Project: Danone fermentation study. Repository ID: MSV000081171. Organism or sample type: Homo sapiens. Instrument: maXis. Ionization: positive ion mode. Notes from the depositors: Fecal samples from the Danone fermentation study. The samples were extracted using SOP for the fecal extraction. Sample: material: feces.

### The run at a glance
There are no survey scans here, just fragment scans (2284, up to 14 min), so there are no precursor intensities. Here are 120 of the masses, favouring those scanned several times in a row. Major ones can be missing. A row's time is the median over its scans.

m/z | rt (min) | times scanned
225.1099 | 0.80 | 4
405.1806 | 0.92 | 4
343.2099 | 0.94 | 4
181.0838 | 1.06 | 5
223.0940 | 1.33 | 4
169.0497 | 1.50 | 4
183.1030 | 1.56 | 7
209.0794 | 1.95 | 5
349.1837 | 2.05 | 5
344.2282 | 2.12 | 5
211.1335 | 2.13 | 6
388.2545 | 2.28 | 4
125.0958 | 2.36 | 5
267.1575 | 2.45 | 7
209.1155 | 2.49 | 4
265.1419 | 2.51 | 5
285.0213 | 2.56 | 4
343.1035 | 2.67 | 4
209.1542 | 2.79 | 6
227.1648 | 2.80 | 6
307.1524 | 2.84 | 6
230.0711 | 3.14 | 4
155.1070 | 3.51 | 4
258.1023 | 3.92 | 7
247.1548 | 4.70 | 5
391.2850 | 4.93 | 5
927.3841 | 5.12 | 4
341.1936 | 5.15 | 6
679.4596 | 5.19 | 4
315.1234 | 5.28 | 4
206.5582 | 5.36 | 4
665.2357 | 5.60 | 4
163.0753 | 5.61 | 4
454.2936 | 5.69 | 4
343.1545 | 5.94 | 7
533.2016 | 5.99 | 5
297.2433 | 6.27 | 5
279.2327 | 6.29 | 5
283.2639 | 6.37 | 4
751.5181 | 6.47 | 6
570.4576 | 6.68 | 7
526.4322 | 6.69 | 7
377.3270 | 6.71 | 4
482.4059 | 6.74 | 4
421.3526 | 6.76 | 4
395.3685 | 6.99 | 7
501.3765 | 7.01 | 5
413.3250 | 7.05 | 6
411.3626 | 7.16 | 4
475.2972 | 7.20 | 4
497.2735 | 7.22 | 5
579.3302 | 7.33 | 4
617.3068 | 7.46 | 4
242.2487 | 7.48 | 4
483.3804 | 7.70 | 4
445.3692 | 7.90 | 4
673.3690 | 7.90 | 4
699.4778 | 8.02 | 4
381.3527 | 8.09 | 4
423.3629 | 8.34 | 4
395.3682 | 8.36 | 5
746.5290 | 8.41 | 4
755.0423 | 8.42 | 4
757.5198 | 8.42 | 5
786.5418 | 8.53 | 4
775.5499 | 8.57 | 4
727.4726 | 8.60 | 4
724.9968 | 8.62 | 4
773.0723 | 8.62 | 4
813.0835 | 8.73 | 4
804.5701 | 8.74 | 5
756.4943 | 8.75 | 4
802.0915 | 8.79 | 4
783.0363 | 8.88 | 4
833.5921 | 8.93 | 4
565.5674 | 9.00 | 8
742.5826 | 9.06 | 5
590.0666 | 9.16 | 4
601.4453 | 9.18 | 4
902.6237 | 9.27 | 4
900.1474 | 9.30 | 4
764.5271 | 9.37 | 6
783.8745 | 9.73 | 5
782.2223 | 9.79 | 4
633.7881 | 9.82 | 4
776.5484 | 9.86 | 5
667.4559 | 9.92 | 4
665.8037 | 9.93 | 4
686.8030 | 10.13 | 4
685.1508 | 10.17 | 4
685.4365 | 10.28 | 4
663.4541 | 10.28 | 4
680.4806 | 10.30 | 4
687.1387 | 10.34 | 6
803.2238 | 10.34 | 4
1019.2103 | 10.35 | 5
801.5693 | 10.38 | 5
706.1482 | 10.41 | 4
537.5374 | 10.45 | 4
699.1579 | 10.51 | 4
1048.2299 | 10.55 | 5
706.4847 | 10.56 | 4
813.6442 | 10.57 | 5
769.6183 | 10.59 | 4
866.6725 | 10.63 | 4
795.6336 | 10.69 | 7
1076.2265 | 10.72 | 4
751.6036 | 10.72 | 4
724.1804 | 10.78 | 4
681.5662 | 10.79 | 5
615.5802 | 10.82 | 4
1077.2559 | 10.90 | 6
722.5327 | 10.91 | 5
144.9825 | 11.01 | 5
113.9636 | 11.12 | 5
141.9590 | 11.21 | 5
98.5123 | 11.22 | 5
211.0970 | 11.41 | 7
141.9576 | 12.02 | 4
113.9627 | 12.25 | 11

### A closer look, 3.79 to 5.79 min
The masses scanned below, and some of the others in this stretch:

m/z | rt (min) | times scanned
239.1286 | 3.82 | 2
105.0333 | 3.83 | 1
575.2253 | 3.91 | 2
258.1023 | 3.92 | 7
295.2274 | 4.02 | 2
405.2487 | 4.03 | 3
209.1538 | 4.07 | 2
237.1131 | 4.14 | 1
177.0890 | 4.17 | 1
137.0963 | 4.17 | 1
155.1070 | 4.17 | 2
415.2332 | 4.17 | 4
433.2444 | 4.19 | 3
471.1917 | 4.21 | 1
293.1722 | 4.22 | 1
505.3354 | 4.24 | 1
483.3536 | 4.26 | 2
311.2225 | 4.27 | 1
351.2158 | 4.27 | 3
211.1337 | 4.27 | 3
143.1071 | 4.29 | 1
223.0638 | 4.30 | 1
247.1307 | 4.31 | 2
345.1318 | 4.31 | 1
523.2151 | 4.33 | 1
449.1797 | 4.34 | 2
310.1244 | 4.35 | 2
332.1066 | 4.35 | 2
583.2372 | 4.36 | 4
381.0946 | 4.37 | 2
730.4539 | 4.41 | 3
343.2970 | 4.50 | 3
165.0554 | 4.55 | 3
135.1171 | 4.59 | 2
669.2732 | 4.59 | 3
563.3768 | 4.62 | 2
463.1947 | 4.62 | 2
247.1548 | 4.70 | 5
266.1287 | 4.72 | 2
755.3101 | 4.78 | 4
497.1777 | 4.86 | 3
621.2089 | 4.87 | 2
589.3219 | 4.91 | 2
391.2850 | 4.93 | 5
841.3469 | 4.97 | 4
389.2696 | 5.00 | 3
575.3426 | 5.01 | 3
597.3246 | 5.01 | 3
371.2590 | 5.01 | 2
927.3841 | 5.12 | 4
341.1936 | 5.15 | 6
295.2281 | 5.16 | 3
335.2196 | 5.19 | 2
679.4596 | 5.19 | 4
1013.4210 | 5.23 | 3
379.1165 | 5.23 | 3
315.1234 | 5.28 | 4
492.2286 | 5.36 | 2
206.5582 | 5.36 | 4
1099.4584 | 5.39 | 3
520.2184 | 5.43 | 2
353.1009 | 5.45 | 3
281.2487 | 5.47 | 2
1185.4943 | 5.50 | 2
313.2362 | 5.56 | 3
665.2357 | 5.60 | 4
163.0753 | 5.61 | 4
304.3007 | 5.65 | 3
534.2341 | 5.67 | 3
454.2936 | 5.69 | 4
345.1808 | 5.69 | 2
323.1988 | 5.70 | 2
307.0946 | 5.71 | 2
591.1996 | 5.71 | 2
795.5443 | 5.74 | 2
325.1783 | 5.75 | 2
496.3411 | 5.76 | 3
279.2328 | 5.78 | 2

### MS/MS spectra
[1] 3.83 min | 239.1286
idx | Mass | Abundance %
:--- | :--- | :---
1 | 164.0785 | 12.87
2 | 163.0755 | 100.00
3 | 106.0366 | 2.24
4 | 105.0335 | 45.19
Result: Likely formula C13H18O4 ([M+H]+, ion C13H19O4+). Estimated probability 1.00.
Assigned peaks: 105.0335: C7H5O+; 163.0755: C10H11O2+

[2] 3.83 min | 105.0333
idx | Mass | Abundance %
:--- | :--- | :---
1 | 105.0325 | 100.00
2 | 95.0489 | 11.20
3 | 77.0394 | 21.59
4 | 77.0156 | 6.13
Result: Composition C7H5O+; not identified further. May be an in-source fragment. Estimated probability 0.94.
Assigned peaks: 77.0394: C6H5+; 105.0325: C7H5O+ precursor

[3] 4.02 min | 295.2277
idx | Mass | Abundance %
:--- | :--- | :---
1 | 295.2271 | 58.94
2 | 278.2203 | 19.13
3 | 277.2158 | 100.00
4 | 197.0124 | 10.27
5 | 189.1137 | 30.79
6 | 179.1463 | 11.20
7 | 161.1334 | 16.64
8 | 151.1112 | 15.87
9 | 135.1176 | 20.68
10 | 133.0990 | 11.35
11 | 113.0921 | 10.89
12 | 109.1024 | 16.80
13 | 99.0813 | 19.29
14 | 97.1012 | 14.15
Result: Composition C18H31O3+; not identified further. Estimated probability 0.99.
Assigned peaks: 97.1012: C7H13+; 99.0813: C6H11O+; 135.1176: C10H15+; 151.1112: C10H15O+; 277.2158: C18H29O2+

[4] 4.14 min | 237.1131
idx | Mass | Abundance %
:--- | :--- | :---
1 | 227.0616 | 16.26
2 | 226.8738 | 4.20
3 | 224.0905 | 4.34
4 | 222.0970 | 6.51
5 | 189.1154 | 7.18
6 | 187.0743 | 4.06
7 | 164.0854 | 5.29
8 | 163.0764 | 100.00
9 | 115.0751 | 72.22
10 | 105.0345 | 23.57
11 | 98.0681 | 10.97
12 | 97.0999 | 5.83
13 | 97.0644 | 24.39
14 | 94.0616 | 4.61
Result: Composition C13H17O4+; not identified further. This scan alone may not settle the call.

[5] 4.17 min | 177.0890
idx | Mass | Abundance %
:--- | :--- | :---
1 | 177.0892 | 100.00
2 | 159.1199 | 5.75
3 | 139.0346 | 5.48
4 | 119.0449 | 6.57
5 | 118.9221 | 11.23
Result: Tentative composition C9H14NaO2+. This scan alone may not settle the call.

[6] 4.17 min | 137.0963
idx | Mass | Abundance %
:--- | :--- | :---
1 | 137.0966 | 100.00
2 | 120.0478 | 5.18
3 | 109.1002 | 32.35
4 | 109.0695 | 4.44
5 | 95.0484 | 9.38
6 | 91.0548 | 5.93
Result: Likely formula C9H12O ([M+H]+, ion C9H13O+). Estimated probability 0.73.
Possible structures for C9H12O [M+H]+ (probability): 1-cyclopropylcyclopent-2-ene-1-carbaldehyde, O=CC1(C2CC2)C=CCC1: 6%; 2-methyl-3-methylidenehepta-1,6-dien-1-one, C=CCCC(=C)C(C)=C=O: 4%; tricyclo[3.3.0.03,7]octane-1-carbaldehyde, O=CC12CC3CC1CC3C2: 4%; other: 86%
Assigned peaks: 91.0548: C7H7+; 95.0484: C6H7O+; 109.1002: C8H13+; 137.0966: C9H13O+ precursor

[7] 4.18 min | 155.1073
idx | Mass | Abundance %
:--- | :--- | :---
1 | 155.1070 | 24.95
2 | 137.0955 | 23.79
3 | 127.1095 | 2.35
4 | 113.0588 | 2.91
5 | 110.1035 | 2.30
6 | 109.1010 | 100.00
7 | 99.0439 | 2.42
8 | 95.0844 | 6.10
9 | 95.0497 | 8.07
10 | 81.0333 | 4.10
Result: Likely formula C9H14O2 ([M+H]+, ion C9H15O2+). Estimated probability 0.98.
Possible structures for C9H14O2 [M+H]+ (probability): 2-nonen-4-olide, CCCCCC1C=CC(=O)O1: 43%; 2-butan-2-yl-2,3-dihydropyran-6-one, CCC(C)C1CC=CC(=O)O1: 5%; 2-butyl-3-methyl-2H-furan-5-one, CCCCC1OC(=O)C=C1C: 3%; other: 49%
Assigned peaks: 81.0333: C5H5O+; 95.0497: C6H7O+; 109.1010: C8H13+; 137.0955: C9H13O+; 155.1070: C9H15O2+ precursor

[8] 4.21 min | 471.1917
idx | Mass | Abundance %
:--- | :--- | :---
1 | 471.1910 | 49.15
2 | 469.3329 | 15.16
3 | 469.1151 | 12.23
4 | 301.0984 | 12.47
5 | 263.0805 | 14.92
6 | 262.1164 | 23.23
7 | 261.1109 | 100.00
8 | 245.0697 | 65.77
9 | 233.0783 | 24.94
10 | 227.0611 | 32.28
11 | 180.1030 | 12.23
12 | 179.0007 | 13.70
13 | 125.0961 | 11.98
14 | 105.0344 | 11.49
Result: Small ions: 125.0961 C8H13O+.

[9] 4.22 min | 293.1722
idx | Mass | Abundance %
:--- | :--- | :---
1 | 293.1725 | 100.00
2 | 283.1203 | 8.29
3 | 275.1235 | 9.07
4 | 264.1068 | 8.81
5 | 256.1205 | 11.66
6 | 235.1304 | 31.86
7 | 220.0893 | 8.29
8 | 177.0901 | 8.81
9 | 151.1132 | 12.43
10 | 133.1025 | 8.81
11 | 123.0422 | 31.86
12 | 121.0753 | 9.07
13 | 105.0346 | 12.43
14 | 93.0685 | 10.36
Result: Tentative composition C15H26NaO4+.

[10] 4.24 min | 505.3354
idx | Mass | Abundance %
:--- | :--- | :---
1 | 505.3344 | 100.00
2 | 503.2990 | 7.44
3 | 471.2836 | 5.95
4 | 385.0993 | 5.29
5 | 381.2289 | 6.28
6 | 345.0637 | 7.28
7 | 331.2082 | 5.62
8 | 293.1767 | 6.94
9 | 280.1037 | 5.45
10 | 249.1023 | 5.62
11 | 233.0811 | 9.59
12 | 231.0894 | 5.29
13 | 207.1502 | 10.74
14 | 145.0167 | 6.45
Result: Composition C24H50NaO9+; not identified further. Another ion of the same compound would help confirm this.

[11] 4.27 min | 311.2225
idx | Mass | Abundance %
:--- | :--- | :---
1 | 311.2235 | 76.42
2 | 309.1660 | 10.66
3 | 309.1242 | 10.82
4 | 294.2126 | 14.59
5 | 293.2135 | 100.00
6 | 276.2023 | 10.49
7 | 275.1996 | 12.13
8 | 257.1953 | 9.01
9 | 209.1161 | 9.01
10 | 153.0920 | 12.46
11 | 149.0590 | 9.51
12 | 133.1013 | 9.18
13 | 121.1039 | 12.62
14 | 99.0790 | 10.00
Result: Small ions: 133.1013 C10H13+.

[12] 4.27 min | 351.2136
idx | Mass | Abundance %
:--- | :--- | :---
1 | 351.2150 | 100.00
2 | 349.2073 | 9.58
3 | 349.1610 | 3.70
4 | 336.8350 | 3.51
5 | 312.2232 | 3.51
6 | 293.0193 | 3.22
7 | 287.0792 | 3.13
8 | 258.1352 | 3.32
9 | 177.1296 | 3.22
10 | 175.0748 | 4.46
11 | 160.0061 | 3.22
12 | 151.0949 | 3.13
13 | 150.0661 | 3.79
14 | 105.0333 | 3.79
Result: Tentative composition C18H32NaO5+. Another ion of the same compound would help confirm this.

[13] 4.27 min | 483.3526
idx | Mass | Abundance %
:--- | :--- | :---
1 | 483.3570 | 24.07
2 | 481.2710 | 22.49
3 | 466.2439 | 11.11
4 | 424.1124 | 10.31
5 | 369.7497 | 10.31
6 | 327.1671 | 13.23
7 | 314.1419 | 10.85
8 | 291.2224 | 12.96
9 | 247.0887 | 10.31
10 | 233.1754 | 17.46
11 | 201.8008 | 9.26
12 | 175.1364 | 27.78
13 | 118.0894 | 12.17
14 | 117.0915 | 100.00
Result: Likely PPG (8), CC(O)COC(C)COC(C)COC(C)COC(C)COC(C)COC(C)COC(C)CO (C24H50O9, [M+H]+).

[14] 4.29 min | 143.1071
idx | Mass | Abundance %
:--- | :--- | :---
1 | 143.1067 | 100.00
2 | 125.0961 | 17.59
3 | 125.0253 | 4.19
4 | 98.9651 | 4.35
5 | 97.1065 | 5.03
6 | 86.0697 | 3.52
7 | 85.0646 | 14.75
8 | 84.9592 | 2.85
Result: Likely formula C8H14O2 ([M+H]+, ion C8H15O2+). This scan alone may not settle the call. Estimated probability 0.89.
Possible structures for C8H14O2 [M+H]+ (probability): CCCC1CCCC(=O)O1: 29%; 4-(2-methylpropyl)oxolan-2-one, CC(C)CC1COC(=O)C1: 4%; gamma-Octanolactone, CCCCC1CCC(=O)O1: 4%; other: 63%
Assigned peaks: 85.0646: C5H9O+; 125.0961: C8H13O+; 143.1067: C8H15O2+ precursor

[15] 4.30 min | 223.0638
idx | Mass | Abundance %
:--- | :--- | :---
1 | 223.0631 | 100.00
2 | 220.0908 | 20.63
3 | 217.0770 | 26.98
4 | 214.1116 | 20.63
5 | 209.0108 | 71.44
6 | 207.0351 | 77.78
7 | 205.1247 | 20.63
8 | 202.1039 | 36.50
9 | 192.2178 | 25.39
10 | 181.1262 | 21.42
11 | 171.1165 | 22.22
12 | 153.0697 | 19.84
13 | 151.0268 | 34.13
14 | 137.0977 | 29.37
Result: Unknown.

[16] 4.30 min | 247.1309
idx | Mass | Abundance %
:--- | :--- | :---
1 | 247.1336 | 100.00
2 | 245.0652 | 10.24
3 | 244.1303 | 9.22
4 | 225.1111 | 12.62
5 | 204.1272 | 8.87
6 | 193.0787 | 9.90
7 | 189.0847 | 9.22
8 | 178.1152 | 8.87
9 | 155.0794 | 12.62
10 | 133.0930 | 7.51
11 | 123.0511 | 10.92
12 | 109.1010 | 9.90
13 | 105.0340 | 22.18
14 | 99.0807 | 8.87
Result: Small ions: 109.1010 C8H13+, 99.0807 C6H11O+.

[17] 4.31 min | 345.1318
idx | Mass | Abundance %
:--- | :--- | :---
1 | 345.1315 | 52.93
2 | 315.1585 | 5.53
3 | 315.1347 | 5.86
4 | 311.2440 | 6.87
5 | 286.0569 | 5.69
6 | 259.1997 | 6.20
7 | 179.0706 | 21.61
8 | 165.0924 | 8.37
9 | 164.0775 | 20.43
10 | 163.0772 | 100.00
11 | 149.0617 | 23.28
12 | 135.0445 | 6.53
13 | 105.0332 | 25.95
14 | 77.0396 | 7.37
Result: Tentative composition C19H21O6+. Much of the strong signal is not assigned to this ion.

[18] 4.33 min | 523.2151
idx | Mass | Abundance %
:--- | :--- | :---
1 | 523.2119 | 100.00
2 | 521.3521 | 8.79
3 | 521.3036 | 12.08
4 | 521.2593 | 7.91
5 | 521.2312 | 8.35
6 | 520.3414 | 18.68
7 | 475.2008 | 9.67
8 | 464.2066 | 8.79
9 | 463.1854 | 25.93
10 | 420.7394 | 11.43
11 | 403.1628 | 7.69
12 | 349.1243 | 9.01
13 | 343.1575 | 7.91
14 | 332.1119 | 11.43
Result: Tentative composition C24H36NaO11+. This scan alone may not settle the call.

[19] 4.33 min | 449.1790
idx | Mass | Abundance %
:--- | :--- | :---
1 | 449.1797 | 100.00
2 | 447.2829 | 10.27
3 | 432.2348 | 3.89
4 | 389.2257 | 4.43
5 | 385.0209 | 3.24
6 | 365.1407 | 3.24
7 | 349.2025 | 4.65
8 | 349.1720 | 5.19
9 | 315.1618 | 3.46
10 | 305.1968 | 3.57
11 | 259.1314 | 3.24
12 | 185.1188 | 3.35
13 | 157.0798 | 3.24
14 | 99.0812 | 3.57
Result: Tentative composition C21H30NaO9+. This scan alone may not settle the call.

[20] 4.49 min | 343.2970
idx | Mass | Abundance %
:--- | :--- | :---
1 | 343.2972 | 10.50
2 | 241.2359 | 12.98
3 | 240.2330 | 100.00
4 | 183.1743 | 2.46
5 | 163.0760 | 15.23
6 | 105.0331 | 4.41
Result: Composition C19H39N2O3+; not identified further. Estimated probability 1.00. Class: Carboxylic acids and derivatives.
Assigned peaks: 105.0331: C7H5O+; 163.0760: C10H11O2+; 240.2330: C15H30NO+; 343.2972: C19H39N2O3+ precursor

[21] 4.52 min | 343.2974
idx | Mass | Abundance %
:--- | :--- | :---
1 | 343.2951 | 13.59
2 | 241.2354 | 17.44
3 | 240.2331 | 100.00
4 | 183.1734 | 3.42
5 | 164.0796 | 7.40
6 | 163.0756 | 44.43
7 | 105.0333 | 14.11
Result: Composition C19H39N2O3+; not identified further. Estimated probability 1.00. Class: Carboxylic acids and derivatives.
Assigned peaks: 105.0333: C7H5O+; 163.0756: C10H11O2+; 240.2331: C15H30NO+; 343.2951: C19H39N2O3+ precursor

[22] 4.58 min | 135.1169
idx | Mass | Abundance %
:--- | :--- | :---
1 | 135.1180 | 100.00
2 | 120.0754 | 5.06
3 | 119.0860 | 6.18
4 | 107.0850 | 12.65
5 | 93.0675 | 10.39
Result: Composition C10H15+; not identified further. Estimated probability 1.00.
Possible structures (probability): Carveol, C=C(C)C1CC=C(C)C(O)C1 as [M+H-H2O]+: 16%; Durene, Cc1cc(C)c(C)cc1C as [M+H]+: 4%; Prehnitene, Cc1ccc(C)c(C)c1C as [M+H]+: 4%; Isodurene, Cc1cc(C)c(C)c(C)c1 as [M+H]+: 3%; other: 73%
Assigned peaks: 107.0850: C8H11+; 119.0860: C9H11+; 135.1180: C10H15+ precursor

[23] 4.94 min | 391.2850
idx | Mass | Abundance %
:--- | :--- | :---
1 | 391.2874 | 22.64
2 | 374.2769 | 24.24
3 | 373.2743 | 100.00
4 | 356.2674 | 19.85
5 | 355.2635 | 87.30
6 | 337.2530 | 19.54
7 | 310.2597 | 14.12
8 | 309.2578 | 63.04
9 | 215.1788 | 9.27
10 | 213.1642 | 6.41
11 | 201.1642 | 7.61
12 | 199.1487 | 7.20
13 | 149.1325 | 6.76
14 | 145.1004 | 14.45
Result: Neutral formula C24H38O4 ([M+H]+); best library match 12-Ketolithocholic acid, SMILES CC(CCC(=O)O)C1CCC2C3CCC4CC(O)CCC4(C)C3CC(=O)C12C. Compound class: Steroids and steroid derivatives.
Assigned peaks: 145.1004: C11H13+; 149.1325: C11H17+; 199.1487: C15H19+; 201.1642: C15H21+; 213.1642: C16H21+; 215.1788: C16H23+; 309.2578: C23H33+; 337.2530: C24H33O+; 355.2635: C24H35O2+; 373.2743: C24H37O3+; 391.2874: C24H39O4+ precursor

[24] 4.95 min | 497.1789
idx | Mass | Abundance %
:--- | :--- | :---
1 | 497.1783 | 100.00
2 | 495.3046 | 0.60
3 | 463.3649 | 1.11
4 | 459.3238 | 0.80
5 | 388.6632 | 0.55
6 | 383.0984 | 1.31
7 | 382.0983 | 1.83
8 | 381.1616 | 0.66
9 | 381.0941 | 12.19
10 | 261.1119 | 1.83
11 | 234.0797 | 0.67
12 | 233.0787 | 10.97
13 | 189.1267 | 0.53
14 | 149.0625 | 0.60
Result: Likely formula C25H30O9 ([M+Na]+, ion C25H30NaO9+). Estimated probability 0.91.
Assigned peaks: 189.1267: C13H17O+; 233.0787: C11H14NaO4+; 261.1119: C15H17O4+; 381.0941: C19H18NaO7+; 497.1783: C25H30NaO9+ precursor

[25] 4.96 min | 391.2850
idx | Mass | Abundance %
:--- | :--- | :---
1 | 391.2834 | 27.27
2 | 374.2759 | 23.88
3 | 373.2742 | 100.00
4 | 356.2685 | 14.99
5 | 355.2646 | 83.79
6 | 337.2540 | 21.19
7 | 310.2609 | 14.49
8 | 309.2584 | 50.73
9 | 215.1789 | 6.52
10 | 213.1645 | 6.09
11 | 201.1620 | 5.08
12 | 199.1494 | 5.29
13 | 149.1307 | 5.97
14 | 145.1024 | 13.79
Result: Formula C24H38O4, ion [M+H]+. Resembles 12-Ketolithocholic acid (CC(CCC(=O)O)C1CCC2C3CCC4CC(O)CCC4(C)C3CC(=O)C12C) but not peak for peak; possibly an isomer.
Assigned peaks: 213.1645: C16H21+; 215.1789: C16H23+; 309.2584: C23H33+; 337.2540: C24H33O+; 355.2646: C24H35O2+; 373.2742: C24H37O3+; 391.2834: C24H39O4+ precursor

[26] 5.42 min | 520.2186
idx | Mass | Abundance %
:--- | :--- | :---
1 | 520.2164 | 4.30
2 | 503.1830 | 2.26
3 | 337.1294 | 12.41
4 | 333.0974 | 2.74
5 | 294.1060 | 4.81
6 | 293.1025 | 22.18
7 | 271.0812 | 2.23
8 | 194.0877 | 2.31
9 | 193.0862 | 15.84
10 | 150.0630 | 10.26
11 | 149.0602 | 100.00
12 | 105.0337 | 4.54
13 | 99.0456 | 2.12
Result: Likely formula C26H30O10 ([M+NH4]+, ion C26H34NO10+). Estimated probability 0.95. Class: Benzene and substituted derivatives.
Possible structures for C26H30O10 [M+NH4]+ (probability): O=C(CCC(=O)OCCOCCOC(=O)c1ccccc1)OCCOCCOC(=O)c1ccccc1 (in silico): 23%; other: 77%
Assigned peaks: 105.0337: C7H5O+; 149.0602: C9H9O2+; 193.0862: C11H13O3+; 293.1025: C15H17O6+; 337.1294: C17H21O7+; 520.2164: C26H34NO10+ precursor

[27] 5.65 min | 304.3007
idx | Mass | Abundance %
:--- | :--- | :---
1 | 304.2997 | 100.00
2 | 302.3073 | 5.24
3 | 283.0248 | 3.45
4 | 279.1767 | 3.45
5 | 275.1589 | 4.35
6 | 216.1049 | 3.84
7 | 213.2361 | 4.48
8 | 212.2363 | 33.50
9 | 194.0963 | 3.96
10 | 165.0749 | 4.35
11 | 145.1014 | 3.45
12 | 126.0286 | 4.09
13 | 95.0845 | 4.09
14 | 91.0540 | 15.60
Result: Composition C21H38N+; not identified further. Estimated probability 1.00. Class: Benzene and substituted derivatives.
Assigned peaks: 91.0540: C7H7+; 95.0845: C7H11+; 145.1014: C11H13+; 212.2363: C14H30N+; 304.2997: C21H38N+ precursor

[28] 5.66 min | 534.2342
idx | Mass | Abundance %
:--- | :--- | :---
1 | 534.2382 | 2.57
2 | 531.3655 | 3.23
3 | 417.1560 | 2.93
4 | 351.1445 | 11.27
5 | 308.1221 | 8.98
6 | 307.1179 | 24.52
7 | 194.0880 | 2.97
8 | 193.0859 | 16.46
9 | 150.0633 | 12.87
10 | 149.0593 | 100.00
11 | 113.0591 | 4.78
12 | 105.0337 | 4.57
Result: Likely formula C27H32O10 ([M+NH4]+, ion C27H36NO10+). Estimated probability 0.96. Class: Benzene and substituted derivatives.
Possible structures for C27H32O10 [M+NH4]+ (probability): O=C(CCCC(=O)OCCOCCOC(=O)c1ccccc1)OCCOCCOC(=O)c1ccccc1 (in silico): 20%; other: 80%
Assigned peaks: 105.0337: C7H5O+; 113.0591: C6H9O2+; 149.0593: C9H9O2+; 193.0859: C11H13O3+; 307.1179: C16H19O6+; 351.1445: C18H23O7+; 534.2382: C27H36NO10+ precursor

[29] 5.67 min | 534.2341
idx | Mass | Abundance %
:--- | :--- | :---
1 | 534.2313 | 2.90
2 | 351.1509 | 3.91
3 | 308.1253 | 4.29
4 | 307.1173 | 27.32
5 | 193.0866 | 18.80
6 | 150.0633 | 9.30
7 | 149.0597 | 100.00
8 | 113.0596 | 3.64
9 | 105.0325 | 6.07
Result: Likely formula C27H32O10 ([M+NH4]+, ion C27H36NO10+). Estimated probability 0.98. Class: Benzene and substituted derivatives.
Possible structures for C27H32O10 [M+NH4]+ (probability): O=C(CCCC(=O)OCCOCCOC(=O)c1ccccc1)OCCOCCOC(=O)c1ccccc1 (in silico): 20%; other: 80%
Assigned peaks: 105.0325: C7H5O+; 149.0597: C9H9O2+; 193.0866: C11H13O3+; 307.1173: C16H19O6+; 534.2313: C27H36NO10+ precursor

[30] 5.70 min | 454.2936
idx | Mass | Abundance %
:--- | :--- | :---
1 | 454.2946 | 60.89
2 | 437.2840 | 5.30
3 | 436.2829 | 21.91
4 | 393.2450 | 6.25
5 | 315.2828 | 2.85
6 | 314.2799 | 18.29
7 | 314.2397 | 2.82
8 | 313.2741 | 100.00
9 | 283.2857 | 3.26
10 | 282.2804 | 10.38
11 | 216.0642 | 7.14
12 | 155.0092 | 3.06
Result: Lipid: LPE 16:0 (C21H44NO7P, [M+H]+).
Assigned peaks: 282.2804: C18H36NO+; 313.2741: C19H37O3+; 436.2829: C21H43NO6P+; 454.2946: C21H45NO7P+ precursor

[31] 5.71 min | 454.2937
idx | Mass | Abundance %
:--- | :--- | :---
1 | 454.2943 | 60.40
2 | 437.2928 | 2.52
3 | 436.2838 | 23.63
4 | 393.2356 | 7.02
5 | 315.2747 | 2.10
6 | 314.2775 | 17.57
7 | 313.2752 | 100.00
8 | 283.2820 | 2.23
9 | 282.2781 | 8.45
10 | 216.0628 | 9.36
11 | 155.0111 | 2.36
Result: Fragments are those of a lysophosphatidylethanolamine. Mass fits LPE 16:0, C21H44NO7P, as [M+H]+.
Assigned peaks: 216.0628: C5H15NO6P+; 282.2781: C18H36NO+; 436.2838: C21H43NO6P+; 454.2943: C21H45NO7P+ precursor

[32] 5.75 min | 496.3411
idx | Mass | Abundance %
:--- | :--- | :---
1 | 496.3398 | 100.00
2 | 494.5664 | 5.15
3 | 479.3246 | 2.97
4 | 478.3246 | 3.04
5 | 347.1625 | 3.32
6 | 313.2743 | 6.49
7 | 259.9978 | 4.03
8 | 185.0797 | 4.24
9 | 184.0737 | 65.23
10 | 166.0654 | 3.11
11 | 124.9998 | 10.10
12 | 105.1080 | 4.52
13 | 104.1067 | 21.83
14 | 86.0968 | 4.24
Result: Level 3: LPC 16:0 | C24H50NO7P | [M+H]+.
Assigned peaks: 86.0968: C5H12N+; 104.1067: C5H14NO+; 124.9998: C2H6O4P+; 166.0654: C12H8N+; 184.0737: C5H15NO4P+; 313.2743: C19H37O3+; 496.3398: C24H51NO7P+ precursor

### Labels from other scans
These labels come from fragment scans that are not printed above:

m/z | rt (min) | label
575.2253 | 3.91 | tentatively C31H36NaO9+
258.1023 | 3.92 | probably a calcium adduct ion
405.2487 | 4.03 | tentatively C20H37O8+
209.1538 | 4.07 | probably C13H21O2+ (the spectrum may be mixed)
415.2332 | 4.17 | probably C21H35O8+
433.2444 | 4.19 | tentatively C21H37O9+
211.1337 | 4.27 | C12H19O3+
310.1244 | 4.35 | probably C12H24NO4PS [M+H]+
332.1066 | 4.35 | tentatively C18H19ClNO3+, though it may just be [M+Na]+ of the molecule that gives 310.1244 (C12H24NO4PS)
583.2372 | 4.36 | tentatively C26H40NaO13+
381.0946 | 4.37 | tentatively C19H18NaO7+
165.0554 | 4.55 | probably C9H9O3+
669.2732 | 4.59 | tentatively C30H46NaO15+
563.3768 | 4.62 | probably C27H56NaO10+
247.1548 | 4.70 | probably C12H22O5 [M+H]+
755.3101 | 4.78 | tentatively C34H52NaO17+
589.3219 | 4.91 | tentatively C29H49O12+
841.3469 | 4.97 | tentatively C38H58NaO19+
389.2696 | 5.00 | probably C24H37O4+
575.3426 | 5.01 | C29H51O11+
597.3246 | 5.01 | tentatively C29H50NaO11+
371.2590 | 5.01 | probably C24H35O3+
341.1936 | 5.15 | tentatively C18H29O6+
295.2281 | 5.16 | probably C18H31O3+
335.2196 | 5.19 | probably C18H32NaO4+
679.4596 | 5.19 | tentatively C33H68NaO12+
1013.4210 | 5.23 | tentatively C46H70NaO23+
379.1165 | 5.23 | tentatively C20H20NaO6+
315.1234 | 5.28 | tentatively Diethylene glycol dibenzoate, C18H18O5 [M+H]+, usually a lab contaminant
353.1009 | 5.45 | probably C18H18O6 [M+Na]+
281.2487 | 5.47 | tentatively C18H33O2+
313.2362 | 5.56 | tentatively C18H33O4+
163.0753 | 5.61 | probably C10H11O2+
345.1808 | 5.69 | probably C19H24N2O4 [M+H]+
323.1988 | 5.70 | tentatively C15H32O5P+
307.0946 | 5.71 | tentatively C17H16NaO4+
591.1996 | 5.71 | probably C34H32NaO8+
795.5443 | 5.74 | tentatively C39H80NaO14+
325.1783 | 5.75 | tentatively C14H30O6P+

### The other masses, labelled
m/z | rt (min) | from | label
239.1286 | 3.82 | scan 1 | probably C13H18O4 [M+H]+
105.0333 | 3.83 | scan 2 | C7H5O+
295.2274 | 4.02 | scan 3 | C18H31O3+
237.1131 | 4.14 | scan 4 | probably C13H17O4+
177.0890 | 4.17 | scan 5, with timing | probably [M+Na]+ of the molecule that gives 155.1070 (C9H14O2)
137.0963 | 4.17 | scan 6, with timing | probably [M+H-H2O]+ of the molecule that gives 155.1070 (C9H14O2)
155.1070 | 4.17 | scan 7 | probably C9H14O2 [M+H]+
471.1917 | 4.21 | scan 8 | not assigned
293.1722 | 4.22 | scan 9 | tentatively C15H26NaO4+
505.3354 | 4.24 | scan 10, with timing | probably [M+Na]+ of the molecule that gives 483.3536 (likely PPG (8)), usually a lab contaminant
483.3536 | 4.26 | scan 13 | likely PPG (8), C24H50O9 [M+H]+, usually a lab contaminant
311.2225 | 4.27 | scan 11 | not assigned
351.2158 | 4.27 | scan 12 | tentatively C18H32NaO5+
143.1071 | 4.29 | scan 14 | probably C8H14O2 [M+H]+
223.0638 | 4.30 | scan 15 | not assigned
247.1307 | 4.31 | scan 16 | not assigned
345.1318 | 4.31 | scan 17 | tentatively C19H21O6+ (the spectrum may be mixed)
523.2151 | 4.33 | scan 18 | tentatively C24H36NaO11+
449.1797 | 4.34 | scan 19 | tentatively C21H30NaO9+
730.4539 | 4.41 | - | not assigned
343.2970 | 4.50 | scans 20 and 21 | C19H39N2O3+
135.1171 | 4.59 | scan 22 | C10H15+
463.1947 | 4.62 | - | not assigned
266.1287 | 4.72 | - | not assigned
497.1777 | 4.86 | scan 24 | probably C25H30O9 [M+Na]+
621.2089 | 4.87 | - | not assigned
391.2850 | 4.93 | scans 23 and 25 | putatively 12-Ketolithocholic acid, C24H38O4 [M+H]+
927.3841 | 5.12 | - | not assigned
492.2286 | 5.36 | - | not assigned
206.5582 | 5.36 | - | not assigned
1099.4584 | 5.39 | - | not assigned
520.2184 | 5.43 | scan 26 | probably C26H30O10 [M+NH4]+
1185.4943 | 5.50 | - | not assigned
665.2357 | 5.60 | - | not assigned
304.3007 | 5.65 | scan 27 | C21H38N+
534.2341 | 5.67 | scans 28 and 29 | probably C27H32O10 [M+NH4]+
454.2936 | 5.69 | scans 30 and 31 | LPE 16:0, C21H44NO7P [M+H]+
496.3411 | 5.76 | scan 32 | LPC 16:0, C24H50NO7P [M+H]+
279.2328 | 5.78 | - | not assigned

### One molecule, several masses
- At 4.17 min, 3 masses probably come from one molecule, C9H14O2: 155.1070 [M+H]+, 177.0890 [M+Na]+ and 137.0963 [M+H-H2O]+.
- At 4.26 min, 2 masses probably come from one molecule, likely PPG (8) (C24H50O9), usually a lab contaminant: 483.3536 [M+H]+ and 505.3354 [M+Na]+.